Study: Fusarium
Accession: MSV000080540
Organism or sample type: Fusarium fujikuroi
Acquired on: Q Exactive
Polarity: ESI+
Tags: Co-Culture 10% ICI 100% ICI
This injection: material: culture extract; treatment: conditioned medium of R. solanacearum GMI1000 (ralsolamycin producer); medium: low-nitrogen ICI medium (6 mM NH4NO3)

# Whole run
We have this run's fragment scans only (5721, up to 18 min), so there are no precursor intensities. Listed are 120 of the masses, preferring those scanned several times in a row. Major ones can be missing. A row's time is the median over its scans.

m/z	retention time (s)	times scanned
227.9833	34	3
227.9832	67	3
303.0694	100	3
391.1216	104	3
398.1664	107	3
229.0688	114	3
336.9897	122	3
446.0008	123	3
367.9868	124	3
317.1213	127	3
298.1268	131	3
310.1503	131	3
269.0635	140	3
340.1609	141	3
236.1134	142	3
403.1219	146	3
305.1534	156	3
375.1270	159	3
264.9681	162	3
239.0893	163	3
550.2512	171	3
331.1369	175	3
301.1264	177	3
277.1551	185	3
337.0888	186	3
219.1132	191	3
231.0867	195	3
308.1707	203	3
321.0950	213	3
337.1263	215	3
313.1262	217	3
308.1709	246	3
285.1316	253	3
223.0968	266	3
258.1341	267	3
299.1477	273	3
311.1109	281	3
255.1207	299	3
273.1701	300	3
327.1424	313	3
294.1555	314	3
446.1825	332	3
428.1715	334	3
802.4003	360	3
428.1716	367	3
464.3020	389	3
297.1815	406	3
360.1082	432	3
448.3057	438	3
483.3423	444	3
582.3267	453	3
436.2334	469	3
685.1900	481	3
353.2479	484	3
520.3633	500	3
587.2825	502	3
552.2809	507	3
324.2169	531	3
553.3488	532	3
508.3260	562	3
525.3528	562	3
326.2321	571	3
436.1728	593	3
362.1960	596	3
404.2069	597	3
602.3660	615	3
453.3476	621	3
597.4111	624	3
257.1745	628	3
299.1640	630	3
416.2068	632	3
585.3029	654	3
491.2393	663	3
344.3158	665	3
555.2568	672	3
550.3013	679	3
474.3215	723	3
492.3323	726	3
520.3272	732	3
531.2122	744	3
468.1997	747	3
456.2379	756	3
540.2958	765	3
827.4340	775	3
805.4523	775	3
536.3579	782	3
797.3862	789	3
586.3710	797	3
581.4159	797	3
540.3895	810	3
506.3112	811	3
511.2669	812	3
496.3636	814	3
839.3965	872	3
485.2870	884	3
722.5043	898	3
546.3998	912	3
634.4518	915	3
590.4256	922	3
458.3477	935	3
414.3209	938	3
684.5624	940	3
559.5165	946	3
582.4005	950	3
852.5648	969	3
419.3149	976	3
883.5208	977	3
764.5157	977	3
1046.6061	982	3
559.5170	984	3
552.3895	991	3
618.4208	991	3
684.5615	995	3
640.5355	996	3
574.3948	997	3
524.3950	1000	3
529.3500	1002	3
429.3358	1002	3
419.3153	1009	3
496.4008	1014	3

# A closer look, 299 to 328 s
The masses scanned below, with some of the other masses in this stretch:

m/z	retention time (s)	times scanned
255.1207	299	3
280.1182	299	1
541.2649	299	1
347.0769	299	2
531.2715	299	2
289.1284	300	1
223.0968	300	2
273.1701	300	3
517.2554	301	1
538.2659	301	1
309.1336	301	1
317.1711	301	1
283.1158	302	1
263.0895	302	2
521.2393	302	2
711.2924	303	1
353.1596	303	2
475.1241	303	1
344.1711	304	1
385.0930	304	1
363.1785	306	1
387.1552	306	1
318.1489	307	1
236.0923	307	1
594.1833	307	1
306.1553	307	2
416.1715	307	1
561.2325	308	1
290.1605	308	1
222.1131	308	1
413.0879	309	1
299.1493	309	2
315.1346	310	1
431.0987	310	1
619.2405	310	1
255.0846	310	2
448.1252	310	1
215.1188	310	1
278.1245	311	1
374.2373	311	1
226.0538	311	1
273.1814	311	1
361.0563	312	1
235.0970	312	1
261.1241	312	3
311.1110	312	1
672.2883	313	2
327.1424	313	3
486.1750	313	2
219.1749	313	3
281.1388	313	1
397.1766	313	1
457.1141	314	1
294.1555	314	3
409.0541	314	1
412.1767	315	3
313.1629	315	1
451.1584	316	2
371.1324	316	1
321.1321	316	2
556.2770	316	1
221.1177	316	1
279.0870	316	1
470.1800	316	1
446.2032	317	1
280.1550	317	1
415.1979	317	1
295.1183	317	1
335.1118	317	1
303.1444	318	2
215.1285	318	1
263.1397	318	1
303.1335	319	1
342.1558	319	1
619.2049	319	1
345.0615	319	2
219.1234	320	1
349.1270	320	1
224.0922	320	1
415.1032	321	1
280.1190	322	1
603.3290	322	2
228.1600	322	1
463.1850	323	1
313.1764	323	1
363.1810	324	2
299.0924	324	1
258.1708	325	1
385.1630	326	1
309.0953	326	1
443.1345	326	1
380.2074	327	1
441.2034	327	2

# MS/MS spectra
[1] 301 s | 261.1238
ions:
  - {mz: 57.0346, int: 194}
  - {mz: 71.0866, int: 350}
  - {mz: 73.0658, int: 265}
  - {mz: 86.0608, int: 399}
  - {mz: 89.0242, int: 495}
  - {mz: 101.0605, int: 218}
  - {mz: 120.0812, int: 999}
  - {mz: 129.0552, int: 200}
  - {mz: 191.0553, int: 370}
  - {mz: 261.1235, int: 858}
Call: Ion C14H17N2O3+, likely [M+H]+ of C14H16N2O3; structure open.
Peak formulas, by exact mass: 261.1235 precursor; 129.0552 C6H9O3+; 120.0812 C8H10N+; 101.0605 C5H9O2+; 89.0242 C3H5O3+; 86.0608 C4H8NO+; 73.0658 C4H9O+; 71.0866 C5H11+; 57.0346 C3H5O+

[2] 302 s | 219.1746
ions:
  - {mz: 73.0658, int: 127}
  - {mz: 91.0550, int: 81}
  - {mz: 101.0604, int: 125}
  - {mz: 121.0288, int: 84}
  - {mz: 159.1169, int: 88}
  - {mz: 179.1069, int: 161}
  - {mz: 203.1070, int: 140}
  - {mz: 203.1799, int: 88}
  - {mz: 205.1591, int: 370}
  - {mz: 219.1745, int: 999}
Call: Tentative composition C15H23O+.
Peak formulas, by exact mass: 219.1745 precursor; 205.1591 C14H21O+ (loss of CH2); 159.1169 C12H15+ (loss of C3H8O); 91.0550 C7H7+; 73.0658 C4H9O+

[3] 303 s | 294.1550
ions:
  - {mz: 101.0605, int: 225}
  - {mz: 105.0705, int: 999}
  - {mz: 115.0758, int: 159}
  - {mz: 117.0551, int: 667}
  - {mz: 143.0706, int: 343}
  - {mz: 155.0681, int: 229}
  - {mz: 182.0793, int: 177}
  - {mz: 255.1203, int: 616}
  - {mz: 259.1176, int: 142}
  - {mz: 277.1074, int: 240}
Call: Tentative composition C12H24NO7+. This ion alone may not settle the call.
Peak formulas, by exact mass: 259.1176 C12H19O6+ (loss of H2O + NH3); 143.0706 C7H11O3+; 117.0551 C5H9O3+; 115.0758 C6H11O2+; 105.0705 C8H9+; 101.0605 C5H9O2+

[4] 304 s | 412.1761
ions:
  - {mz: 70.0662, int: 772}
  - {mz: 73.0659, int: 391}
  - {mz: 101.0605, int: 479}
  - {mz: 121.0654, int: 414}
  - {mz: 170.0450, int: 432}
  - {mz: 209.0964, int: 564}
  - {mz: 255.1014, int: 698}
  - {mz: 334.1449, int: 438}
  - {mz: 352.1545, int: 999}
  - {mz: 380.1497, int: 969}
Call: Reads as metal adduct ion.

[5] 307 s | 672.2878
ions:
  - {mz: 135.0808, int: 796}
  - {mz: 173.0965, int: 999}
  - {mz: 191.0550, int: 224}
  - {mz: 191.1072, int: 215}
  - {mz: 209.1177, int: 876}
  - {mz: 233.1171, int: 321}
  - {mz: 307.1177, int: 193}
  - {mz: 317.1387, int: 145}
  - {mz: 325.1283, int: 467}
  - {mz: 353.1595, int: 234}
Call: By mass alone: 135.0808 C9H11O+.

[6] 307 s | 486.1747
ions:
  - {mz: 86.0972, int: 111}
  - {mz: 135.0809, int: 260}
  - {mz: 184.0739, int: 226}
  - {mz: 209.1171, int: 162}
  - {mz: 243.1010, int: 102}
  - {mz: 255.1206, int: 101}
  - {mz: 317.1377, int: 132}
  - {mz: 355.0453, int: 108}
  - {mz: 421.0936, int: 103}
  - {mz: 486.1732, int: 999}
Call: By mass alone: 135.0809 C9H11O+, 86.0972 C5H12N+.

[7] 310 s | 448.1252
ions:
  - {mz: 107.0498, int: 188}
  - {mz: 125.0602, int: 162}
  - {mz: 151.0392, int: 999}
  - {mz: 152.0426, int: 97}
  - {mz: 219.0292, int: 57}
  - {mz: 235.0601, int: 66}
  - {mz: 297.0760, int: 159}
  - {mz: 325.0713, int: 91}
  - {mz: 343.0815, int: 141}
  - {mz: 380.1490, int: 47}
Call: By mass alone: 125.0602 C7H9O2+, 107.0498 C7H7O+.

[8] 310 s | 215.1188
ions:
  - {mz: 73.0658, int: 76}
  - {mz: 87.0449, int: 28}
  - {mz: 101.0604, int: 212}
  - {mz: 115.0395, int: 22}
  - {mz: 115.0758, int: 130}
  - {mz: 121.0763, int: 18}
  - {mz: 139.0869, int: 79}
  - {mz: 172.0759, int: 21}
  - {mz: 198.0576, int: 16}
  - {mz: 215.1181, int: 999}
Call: By mass alone: 121.0763 C7H9N2+, 73.0658 C4H9O+.

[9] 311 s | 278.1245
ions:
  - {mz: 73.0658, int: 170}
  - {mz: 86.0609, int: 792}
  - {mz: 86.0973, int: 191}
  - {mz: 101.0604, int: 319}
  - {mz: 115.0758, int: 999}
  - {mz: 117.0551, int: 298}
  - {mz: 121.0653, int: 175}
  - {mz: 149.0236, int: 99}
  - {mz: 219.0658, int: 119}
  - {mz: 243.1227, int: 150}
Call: Tentative composition C12H16N5O3+. The call may need more than this one scan.
Chance of each structure for C12H15N5O3 [M+H]+: Queuine, Nc1nc2[nH]cc(CNC3C=CC(O)C3O)c2c(=O)[nH]1: 0.52; something else: 0.48
Peak formulas, by exact mass: 149.0236 C8H5O3+; 121.0653 C8H9O+; 117.0551 C5H9O3+; 115.0758 C6H11O2+; 101.0604 C5H9O2+; 86.0973 C5H12N+; 86.0609 C4H8NO+; 73.0658 C4H9O+

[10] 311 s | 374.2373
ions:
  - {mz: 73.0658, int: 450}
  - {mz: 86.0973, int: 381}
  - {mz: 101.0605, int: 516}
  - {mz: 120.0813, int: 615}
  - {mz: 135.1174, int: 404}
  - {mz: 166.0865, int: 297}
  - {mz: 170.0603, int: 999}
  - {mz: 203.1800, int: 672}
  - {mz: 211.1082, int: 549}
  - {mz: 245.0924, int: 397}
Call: By mass alone: 135.1174 C10H15+, 120.0813 C8H10N+, 101.0605 C5H9O2+, 86.0973 C5H12N+. Possible markers: 120.0813 (phenylalanine immonium), 86.0973 (leucine or isoleucine immonium).

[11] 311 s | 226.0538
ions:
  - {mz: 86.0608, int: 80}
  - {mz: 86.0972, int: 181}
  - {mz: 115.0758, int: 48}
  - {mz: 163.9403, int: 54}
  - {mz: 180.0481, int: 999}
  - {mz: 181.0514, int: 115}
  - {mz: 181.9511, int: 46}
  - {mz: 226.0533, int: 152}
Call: Losses from the precursor: CH2O2 to 180.0481. Ranked ion formulas (unconfirmed): C10H12NO3S+, score 0.81. If right, neutral C10H11NO3S, [M+H]+. If C10H12NO3S+: fragment formulas: 180.0481 C9H10NOS+, 86.0608 C4H8NO+.

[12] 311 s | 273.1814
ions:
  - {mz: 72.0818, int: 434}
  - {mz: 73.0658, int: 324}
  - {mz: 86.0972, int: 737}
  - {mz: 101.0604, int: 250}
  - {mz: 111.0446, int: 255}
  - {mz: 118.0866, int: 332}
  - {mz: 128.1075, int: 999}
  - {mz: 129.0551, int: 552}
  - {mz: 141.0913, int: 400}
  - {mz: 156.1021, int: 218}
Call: Ion C13H25N2O4+, likely [M+H]+ of C13H24N2O4; structure open. Class: Carboxylic acids and derivatives.
Peak formulas, by exact mass: 156.1021 C8H14NO2+; 141.0913 C8H13O2+; 129.0551 C6H9O3+; 128.1075 C7H14NO+; 118.0866 C5H12NO2+; 111.0446 C6H7O2+; 101.0604 C5H9O2+; 86.0972 C5H12N+; 73.0658 C4H9O+; 72.0818 C4H10N+

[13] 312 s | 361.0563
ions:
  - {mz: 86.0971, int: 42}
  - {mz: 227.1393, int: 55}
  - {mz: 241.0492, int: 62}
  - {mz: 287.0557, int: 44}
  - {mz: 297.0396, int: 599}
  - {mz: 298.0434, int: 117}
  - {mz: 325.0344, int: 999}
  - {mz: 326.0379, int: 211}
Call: Tentative composition C17H13O9+.
Peak formulas, by exact mass: 325.0344 C17H9O7+ (loss of 2 H2O); 297.0396 C16H9O6+ (loss of CH2O2 + H2O); 287.0557 C15H11O6+ (loss of C2H2O3); 241.0492 C14H9O4+

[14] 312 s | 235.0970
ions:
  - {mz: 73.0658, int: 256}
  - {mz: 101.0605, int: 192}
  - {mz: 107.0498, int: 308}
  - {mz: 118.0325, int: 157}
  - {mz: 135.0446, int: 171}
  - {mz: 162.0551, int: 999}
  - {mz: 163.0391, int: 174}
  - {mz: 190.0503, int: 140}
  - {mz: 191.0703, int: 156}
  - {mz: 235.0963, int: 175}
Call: Tentative composition C13H15O4+.

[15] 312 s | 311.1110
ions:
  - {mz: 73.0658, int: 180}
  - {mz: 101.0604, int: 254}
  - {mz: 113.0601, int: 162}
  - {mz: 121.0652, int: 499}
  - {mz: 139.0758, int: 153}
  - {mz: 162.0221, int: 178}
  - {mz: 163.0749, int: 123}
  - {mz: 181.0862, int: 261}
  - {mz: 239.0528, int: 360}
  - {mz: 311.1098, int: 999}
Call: By mass alone: 121.0652 C8H9O+, 113.0601 C6H9O2+, 101.0604 C5H9O2+, 73.0658 C4H9O+.

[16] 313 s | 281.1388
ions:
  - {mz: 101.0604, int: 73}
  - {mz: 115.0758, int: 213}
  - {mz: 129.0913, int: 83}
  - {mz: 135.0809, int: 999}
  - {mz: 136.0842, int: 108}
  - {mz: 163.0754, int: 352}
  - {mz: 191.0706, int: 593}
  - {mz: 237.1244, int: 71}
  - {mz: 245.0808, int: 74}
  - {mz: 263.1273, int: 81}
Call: Ion C15H21O5+, likely [M+H]+ of C15H20O5; structure open.
Peak formulas, by exact mass: 263.1273 C15H19O4+ (loss of H2O); 191.0706 C11H11O3+ (loss of C4H10O2); 163.0754 C10H11O2+; 135.0809 C9H11O+; 129.0913 C7H13O2+; 115.0758 C6H11O2+; 101.0604 C5H9O2+

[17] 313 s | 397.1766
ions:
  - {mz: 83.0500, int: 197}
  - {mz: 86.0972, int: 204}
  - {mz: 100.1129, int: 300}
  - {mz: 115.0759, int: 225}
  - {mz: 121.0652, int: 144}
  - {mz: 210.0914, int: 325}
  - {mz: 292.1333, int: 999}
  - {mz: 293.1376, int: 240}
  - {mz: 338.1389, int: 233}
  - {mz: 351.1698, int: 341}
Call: By mass alone: 121.0652 C8H9O+, 115.0759 C6H11O2+, 100.1129 C6H14N+, 86.0972 C5H12N+, 83.0500 C5H7O+. Possible markers: 86.0972 (leucine or isoleucine immonium).

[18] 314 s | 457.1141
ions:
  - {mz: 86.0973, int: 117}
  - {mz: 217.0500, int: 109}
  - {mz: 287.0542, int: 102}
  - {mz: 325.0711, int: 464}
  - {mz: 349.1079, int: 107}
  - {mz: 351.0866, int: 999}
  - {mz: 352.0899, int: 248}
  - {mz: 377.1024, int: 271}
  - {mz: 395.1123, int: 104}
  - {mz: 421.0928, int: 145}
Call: By mass alone: 86.0973 C5H12N+. Ranked ion formulas (unconfirmed): C15H25N2O12S+, score 0.17.

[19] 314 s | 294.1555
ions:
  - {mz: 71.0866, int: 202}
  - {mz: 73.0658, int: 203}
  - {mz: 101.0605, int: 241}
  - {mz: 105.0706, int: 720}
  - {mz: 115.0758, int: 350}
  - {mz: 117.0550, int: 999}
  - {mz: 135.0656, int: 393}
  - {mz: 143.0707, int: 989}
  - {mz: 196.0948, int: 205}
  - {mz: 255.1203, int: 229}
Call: Ion C12H24NO7+, likely [M+NH4]+ of C12H20O7; structure open. A better scan would help confirm this.
Peak formulas, by exact mass: 143.0707 C7H11O3+; 135.0656 C5H11O4+; 117.0550 C5H9O3+; 115.0758 C6H11O2+; 105.0706 C8H9+; 101.0605 C5H9O2+; 73.0658 C4H9O+; 71.0866 C5H11+

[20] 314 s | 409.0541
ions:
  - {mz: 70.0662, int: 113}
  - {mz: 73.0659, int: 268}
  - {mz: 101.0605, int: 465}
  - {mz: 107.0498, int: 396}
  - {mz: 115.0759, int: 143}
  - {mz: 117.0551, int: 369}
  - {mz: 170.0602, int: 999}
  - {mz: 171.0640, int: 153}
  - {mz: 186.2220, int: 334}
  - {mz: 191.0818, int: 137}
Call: By mass alone: 117.0551 C5H9O3+, 115.0759 C6H11O2+, 107.0498 C7H7O+, 101.0605 C5H9O2+.

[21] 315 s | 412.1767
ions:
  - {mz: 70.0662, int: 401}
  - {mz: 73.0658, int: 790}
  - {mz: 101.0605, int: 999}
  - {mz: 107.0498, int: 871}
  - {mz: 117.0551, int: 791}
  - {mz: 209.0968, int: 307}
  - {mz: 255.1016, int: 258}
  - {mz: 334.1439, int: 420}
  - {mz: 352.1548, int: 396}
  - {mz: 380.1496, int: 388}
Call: Losses from the precursor: C8H13NO5 to 209.0968. By mass alone: 117.0551 C5H9O3+, 107.0498 C7H7O+, 101.0605 C5H9O2+. Ranked ion formulas (unconfirmed): C23H26NO6+, score 0.16.

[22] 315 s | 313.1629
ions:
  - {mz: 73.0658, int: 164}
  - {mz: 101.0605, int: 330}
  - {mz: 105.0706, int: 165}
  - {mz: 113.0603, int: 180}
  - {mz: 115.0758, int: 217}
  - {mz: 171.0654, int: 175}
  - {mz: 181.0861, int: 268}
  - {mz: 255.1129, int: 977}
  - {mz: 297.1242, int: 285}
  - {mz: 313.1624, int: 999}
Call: By mass alone: 115.0758 C6H11O2+, 113.0603 C6H9O2+, 105.0706 C8H9+, 101.0605 C5H9O2+, 73.0658 C4H9O+.

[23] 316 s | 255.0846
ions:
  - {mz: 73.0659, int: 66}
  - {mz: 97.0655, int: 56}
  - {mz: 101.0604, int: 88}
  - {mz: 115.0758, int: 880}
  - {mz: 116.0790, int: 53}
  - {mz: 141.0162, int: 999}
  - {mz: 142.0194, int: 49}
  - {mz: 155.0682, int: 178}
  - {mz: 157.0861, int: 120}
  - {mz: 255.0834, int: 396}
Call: Tentative composition C10H16NaO6+.
Chance of each structure for C10H16O6 [M+Na]+: 6-(3-carboxypropanoyloxy)hexanoic acid, O=C(O)CCCCCOC(=O)CCC(=O)O: 0.22; something else: 0.78
Peak formulas, by exact mass: 255.0834 precursor; 157.0861 C8H13O3+ (loss of C2H3NaO3); 155.0682 C6H12NaO3+; 141.0162 C4H6NaO4+; 115.0758 C6H11O2+; 101.0604 C5H9O2+; 97.0655 C6H9O+; 73.0659 C4H9O+

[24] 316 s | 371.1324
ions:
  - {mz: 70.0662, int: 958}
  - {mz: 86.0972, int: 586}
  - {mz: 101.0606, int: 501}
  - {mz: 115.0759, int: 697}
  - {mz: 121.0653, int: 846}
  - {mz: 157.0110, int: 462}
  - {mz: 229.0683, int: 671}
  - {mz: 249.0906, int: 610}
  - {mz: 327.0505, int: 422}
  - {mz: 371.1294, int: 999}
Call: By mass alone: 121.0653 C8H9O+, 115.0759 C6H11O2+, 101.0606 C5H9O2+, 86.0972 C5H12N+. Possible markers: 86.0972 (leucine or isoleucine immonium).

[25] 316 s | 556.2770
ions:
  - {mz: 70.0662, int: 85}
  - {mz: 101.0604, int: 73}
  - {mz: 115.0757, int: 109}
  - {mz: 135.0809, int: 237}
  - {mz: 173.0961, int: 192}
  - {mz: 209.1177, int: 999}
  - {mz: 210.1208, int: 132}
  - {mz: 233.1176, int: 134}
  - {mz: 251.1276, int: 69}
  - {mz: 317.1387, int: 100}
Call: Tentative composition C28H38N5O7+. The call may need more than this one scan.
Peak formulas, by exact mass: 317.1387 C18H21O5+; 251.1276 C14H19O4+; 233.1176 C14H17O3+; 209.1177 C12H17O3+; 173.0961 C12H13O+; 135.0809 C9H11O+; 115.0757 C6H11O2+; 101.0604 C5H9O2+; 70.0662 C4H8N+

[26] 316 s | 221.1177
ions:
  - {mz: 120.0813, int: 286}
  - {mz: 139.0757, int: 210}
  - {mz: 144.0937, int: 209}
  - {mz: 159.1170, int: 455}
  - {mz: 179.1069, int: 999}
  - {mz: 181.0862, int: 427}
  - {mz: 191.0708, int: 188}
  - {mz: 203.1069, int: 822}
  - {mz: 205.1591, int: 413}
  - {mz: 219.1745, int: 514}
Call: Losses from the precursor: H2O to 203.1069, C2H2O to 179.1069. By mass alone: 159.1170 C12H15+.

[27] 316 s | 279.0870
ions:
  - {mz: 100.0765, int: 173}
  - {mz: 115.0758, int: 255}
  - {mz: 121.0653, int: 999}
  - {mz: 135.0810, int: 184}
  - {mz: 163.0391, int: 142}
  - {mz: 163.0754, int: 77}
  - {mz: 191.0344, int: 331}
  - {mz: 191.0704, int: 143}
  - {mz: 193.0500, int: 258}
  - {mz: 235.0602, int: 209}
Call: By mass alone: 135.0810 C9H11O+, 121.0653 C8H9O+, 115.0758 C6H11O2+, 100.0765 C5H10NO+.

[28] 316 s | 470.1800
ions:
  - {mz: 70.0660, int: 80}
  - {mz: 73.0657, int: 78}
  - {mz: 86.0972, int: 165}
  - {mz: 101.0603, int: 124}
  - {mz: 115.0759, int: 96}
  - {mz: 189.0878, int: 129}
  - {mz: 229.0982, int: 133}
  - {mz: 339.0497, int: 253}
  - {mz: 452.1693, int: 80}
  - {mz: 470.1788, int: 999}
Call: By mass alone: 115.0759 C6H11O2+, 101.0603 C5H9O2+, 86.0972 C5H12N+, 73.0657 C4H9O+, 70.0660 C4H8N+. Possible markers: 86.0972 (leucine or isoleucine immonium), 70.0660 (proline immonium).

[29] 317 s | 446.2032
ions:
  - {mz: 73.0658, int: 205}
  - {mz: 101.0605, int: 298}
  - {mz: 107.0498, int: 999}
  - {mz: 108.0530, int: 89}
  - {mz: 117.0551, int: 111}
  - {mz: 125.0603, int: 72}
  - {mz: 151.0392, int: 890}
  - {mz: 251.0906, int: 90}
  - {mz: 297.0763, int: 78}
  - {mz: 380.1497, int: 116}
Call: By mass alone: 125.0603 C7H9O2+, 117.0551 C5H9O3+, 107.0498 C7H7O+, 101.0605 C5H9O2+.

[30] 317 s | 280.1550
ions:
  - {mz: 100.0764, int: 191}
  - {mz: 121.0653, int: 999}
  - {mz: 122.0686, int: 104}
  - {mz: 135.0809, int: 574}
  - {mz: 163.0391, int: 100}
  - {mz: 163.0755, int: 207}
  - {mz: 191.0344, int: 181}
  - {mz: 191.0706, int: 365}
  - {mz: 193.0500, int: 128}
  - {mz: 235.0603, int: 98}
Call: Ranked ion formulas (unconfirmed): C15H22NO4+, score 0.59. If C15H22NO4+: peaks explained: 193.0500 C10H9O4+, 191.0706 C11H11O3+, 163.0755 C10H11O2+, 163.0391 C9H7O3+, 135.0809 C9H11O+, 121.0653 C8H9O+.

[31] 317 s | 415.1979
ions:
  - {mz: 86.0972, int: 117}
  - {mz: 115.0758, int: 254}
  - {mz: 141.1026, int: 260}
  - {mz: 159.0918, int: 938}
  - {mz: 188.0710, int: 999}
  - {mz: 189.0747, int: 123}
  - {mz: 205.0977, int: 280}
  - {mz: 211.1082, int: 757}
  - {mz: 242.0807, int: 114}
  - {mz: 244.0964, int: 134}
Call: Ion C21H27N4O5+, likely [M+H]+ of C21H26N4O5; structure open.
Peak formulas, by exact mass: 211.1082 C10H15N2O3+; 205.0977 C11H13N2O2+; 188.0710 C11H10NO2+; 159.0918 C10H11N2+; 141.1026 C7H13N2O+; 115.0758 C6H11O2+; 86.0972 C5H12N+

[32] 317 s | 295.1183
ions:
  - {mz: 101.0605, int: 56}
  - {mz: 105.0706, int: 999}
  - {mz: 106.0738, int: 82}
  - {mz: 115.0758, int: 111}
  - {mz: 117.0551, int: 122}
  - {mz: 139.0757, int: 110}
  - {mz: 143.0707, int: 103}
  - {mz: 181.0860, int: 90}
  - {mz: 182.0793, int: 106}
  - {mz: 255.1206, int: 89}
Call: By mass alone: 143.0707 C7H11O3+, 117.0551 C5H9O3+, 115.0758 C6H11O2+, 105.0706 C8H9+, 101.0605 C5H9O2+. Ranked ion formulas (unconfirmed): C15H19O6+, score 0.32.

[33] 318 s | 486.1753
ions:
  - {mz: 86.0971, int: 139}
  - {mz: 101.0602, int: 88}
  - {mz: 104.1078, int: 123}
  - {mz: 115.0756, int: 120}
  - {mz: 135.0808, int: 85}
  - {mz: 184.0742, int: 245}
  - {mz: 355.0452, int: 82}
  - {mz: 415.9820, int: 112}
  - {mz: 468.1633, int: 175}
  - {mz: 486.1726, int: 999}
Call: By mass alone: 135.0808 C9H11O+, 115.0756 C6H11O2+, 104.1078 C5H14NO+, 101.0602 C5H9O2+, 86.0971 C5H12N+. Possible markers: 104.1078 (choline). Ranked ion formulas (unconfirmed): C23H29NNaO9+, score 0.14.

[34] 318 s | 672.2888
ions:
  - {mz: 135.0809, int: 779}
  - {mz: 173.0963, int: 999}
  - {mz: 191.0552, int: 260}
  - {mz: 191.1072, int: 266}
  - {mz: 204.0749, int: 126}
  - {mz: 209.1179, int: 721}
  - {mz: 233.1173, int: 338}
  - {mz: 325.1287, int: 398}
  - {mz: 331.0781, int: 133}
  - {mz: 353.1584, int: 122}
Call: By mass alone: 135.0809 C9H11O+.

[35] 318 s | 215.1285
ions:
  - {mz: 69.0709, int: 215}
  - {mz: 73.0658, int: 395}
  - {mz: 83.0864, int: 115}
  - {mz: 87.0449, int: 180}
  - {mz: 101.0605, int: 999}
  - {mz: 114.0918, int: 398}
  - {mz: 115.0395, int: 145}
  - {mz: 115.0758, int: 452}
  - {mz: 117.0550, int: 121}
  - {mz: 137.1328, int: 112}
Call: Tentative composition C11H19O4+.
Peak formulas, by exact mass: 137.1328 C10H17+ (loss of CH2O4); 117.0550 C5H9O3+ (loss of C6H10O); 115.0758 C6H11O2+; 115.0395 C5H7O3+; 101.0605 C5H9O2+; 87.0449 C4H7O2+; 83.0864 C6H11+; 73.0658 C4H9O+; 69.0709 C5H9+

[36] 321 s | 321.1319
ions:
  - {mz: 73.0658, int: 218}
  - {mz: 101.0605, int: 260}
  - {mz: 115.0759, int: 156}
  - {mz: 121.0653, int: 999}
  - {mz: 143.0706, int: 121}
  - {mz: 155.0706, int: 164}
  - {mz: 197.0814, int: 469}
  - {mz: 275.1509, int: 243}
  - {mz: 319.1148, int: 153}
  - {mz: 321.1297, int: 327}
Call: By mass alone: 143.0706 C7H11O3+, 121.0653 C8H9O+, 115.0759 C6H11O2+, 101.0605 C5H9O2+.

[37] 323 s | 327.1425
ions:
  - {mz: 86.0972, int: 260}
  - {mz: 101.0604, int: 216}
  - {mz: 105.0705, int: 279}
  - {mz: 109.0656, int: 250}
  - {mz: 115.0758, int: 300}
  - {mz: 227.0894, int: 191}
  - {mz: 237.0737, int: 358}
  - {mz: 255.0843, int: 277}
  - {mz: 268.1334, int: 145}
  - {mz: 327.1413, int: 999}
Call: By mass alone: 115.0758 C6H11O2+, 109.0656 C7H9O+, 105.0705 C8H9+, 101.0604 C5H9O2+, 86.0972 C5H12N+. Possible markers: 86.0972 (leucine or isoleucine immonium).

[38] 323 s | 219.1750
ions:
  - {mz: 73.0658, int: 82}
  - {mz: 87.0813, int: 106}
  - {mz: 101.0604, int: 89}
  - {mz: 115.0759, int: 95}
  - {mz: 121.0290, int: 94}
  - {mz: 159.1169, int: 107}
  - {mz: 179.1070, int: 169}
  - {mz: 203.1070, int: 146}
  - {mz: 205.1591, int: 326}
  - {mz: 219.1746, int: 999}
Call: Tentative composition C15H23O+.

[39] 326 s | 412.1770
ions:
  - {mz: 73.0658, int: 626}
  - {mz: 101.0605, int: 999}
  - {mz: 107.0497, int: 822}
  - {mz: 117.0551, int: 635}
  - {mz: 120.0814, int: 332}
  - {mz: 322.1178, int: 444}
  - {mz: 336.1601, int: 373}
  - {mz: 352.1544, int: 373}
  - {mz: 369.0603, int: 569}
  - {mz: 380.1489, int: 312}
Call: By mass alone: 120.0814 C8H10N+, 117.0551 C5H9O3+, 107.0497 C7H7O+, 101.0605 C5H9O2+. Possible markers: 120.0814 (phenylalanine immonium). Ranked ion formulas (unconfirmed): C23H26NO6+, score 0.16.

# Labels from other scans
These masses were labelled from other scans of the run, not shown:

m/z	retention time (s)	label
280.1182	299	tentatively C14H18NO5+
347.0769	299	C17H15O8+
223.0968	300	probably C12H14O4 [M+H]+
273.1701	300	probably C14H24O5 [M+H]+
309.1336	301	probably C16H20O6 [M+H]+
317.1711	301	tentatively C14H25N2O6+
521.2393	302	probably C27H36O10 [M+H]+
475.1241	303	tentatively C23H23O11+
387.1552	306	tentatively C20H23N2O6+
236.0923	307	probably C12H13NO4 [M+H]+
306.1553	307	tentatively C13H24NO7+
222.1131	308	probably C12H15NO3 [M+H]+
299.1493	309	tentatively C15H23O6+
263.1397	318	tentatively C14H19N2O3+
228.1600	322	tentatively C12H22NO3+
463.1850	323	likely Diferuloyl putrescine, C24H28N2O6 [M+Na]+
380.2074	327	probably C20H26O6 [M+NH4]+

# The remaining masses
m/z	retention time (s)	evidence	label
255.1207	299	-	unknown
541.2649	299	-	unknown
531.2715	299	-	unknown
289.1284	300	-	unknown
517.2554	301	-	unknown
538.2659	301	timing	probably [M+NH4]+ of the molecule that gives 521.2393 (C27H36O10)
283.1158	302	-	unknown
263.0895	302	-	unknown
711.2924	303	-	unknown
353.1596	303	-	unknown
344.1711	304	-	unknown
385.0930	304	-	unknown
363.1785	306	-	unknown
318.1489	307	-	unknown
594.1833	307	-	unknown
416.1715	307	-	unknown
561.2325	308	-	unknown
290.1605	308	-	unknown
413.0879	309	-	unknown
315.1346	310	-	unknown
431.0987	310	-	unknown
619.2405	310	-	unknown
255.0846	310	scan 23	tentatively C10H16NaO6+
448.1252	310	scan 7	unknown
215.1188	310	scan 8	unknown
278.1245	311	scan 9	tentatively C12H16N5O3+
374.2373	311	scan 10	unknown
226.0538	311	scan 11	unknown
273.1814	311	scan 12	probably C13H24N2O4 [M+H]+
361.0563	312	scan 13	tentatively C17H13O9+
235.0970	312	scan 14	tentatively C13H15O4+
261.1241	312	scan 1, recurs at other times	probably C14H16N2O3 [M+H]+ (perhaps background, or a peak's tail)
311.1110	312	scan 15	unknown
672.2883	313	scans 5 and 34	unknown
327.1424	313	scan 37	unknown
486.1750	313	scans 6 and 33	unknown
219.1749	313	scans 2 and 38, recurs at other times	tentatively C15H23O+ (perhaps background, or a peak's tail)
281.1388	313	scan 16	probably C15H20O5 [M+H]+
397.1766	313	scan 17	unknown
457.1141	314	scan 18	unknown
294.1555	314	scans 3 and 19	probably C12H20O7 [M+NH4]+
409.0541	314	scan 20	unknown
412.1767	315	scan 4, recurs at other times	probably a metal adduct ion (perhaps background, or a peak's tail)
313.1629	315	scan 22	unknown
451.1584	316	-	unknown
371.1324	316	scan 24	unknown
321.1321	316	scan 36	unknown
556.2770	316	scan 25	tentatively C28H38N5O7+
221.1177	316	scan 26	unknown
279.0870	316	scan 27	unknown
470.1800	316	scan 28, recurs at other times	unknown (perhaps background, or a peak's tail)
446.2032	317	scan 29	unknown
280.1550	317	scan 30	unknown
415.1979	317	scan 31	probably C21H26N4O5 [M+H]+
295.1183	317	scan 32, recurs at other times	unknown (perhaps background, or a peak's tail)
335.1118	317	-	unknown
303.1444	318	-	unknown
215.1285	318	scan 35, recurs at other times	tentatively C11H19O4+ (perhaps background, or a peak's tail)
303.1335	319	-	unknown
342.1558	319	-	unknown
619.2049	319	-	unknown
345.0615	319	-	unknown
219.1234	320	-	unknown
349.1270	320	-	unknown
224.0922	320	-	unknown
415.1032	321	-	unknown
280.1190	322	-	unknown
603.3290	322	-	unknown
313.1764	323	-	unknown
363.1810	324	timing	probably [M+H]+ of the molecule that gives 380.2074 (C20H26O6)
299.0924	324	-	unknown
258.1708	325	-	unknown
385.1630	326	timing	probably [M+Na]+ of the molecule that gives 380.2074 (C20H26O6)
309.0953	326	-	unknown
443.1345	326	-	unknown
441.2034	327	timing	probably [M+H]+ of the molecule that gives 463.1850 (likely Diferuloyl putrescine)

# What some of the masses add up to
- At 302 s, 2 masses probably come from one molecule, C27H36O10: 521.2393 [M+H]+ and 538.2659 [M+NH4]+.
- At 323 s, 2 masses probably come from one molecule, likely Diferuloyl putrescine (C24H28N2O6): 463.1850 [M+Na]+ and 441.2034 [M+H]+.
- At 327 s, 3 masses probably come from one molecule, C20H26O6: 380.2074 [M+NH4]+, 363.1810 [M+H]+ and 385.1630 [M+Na]+.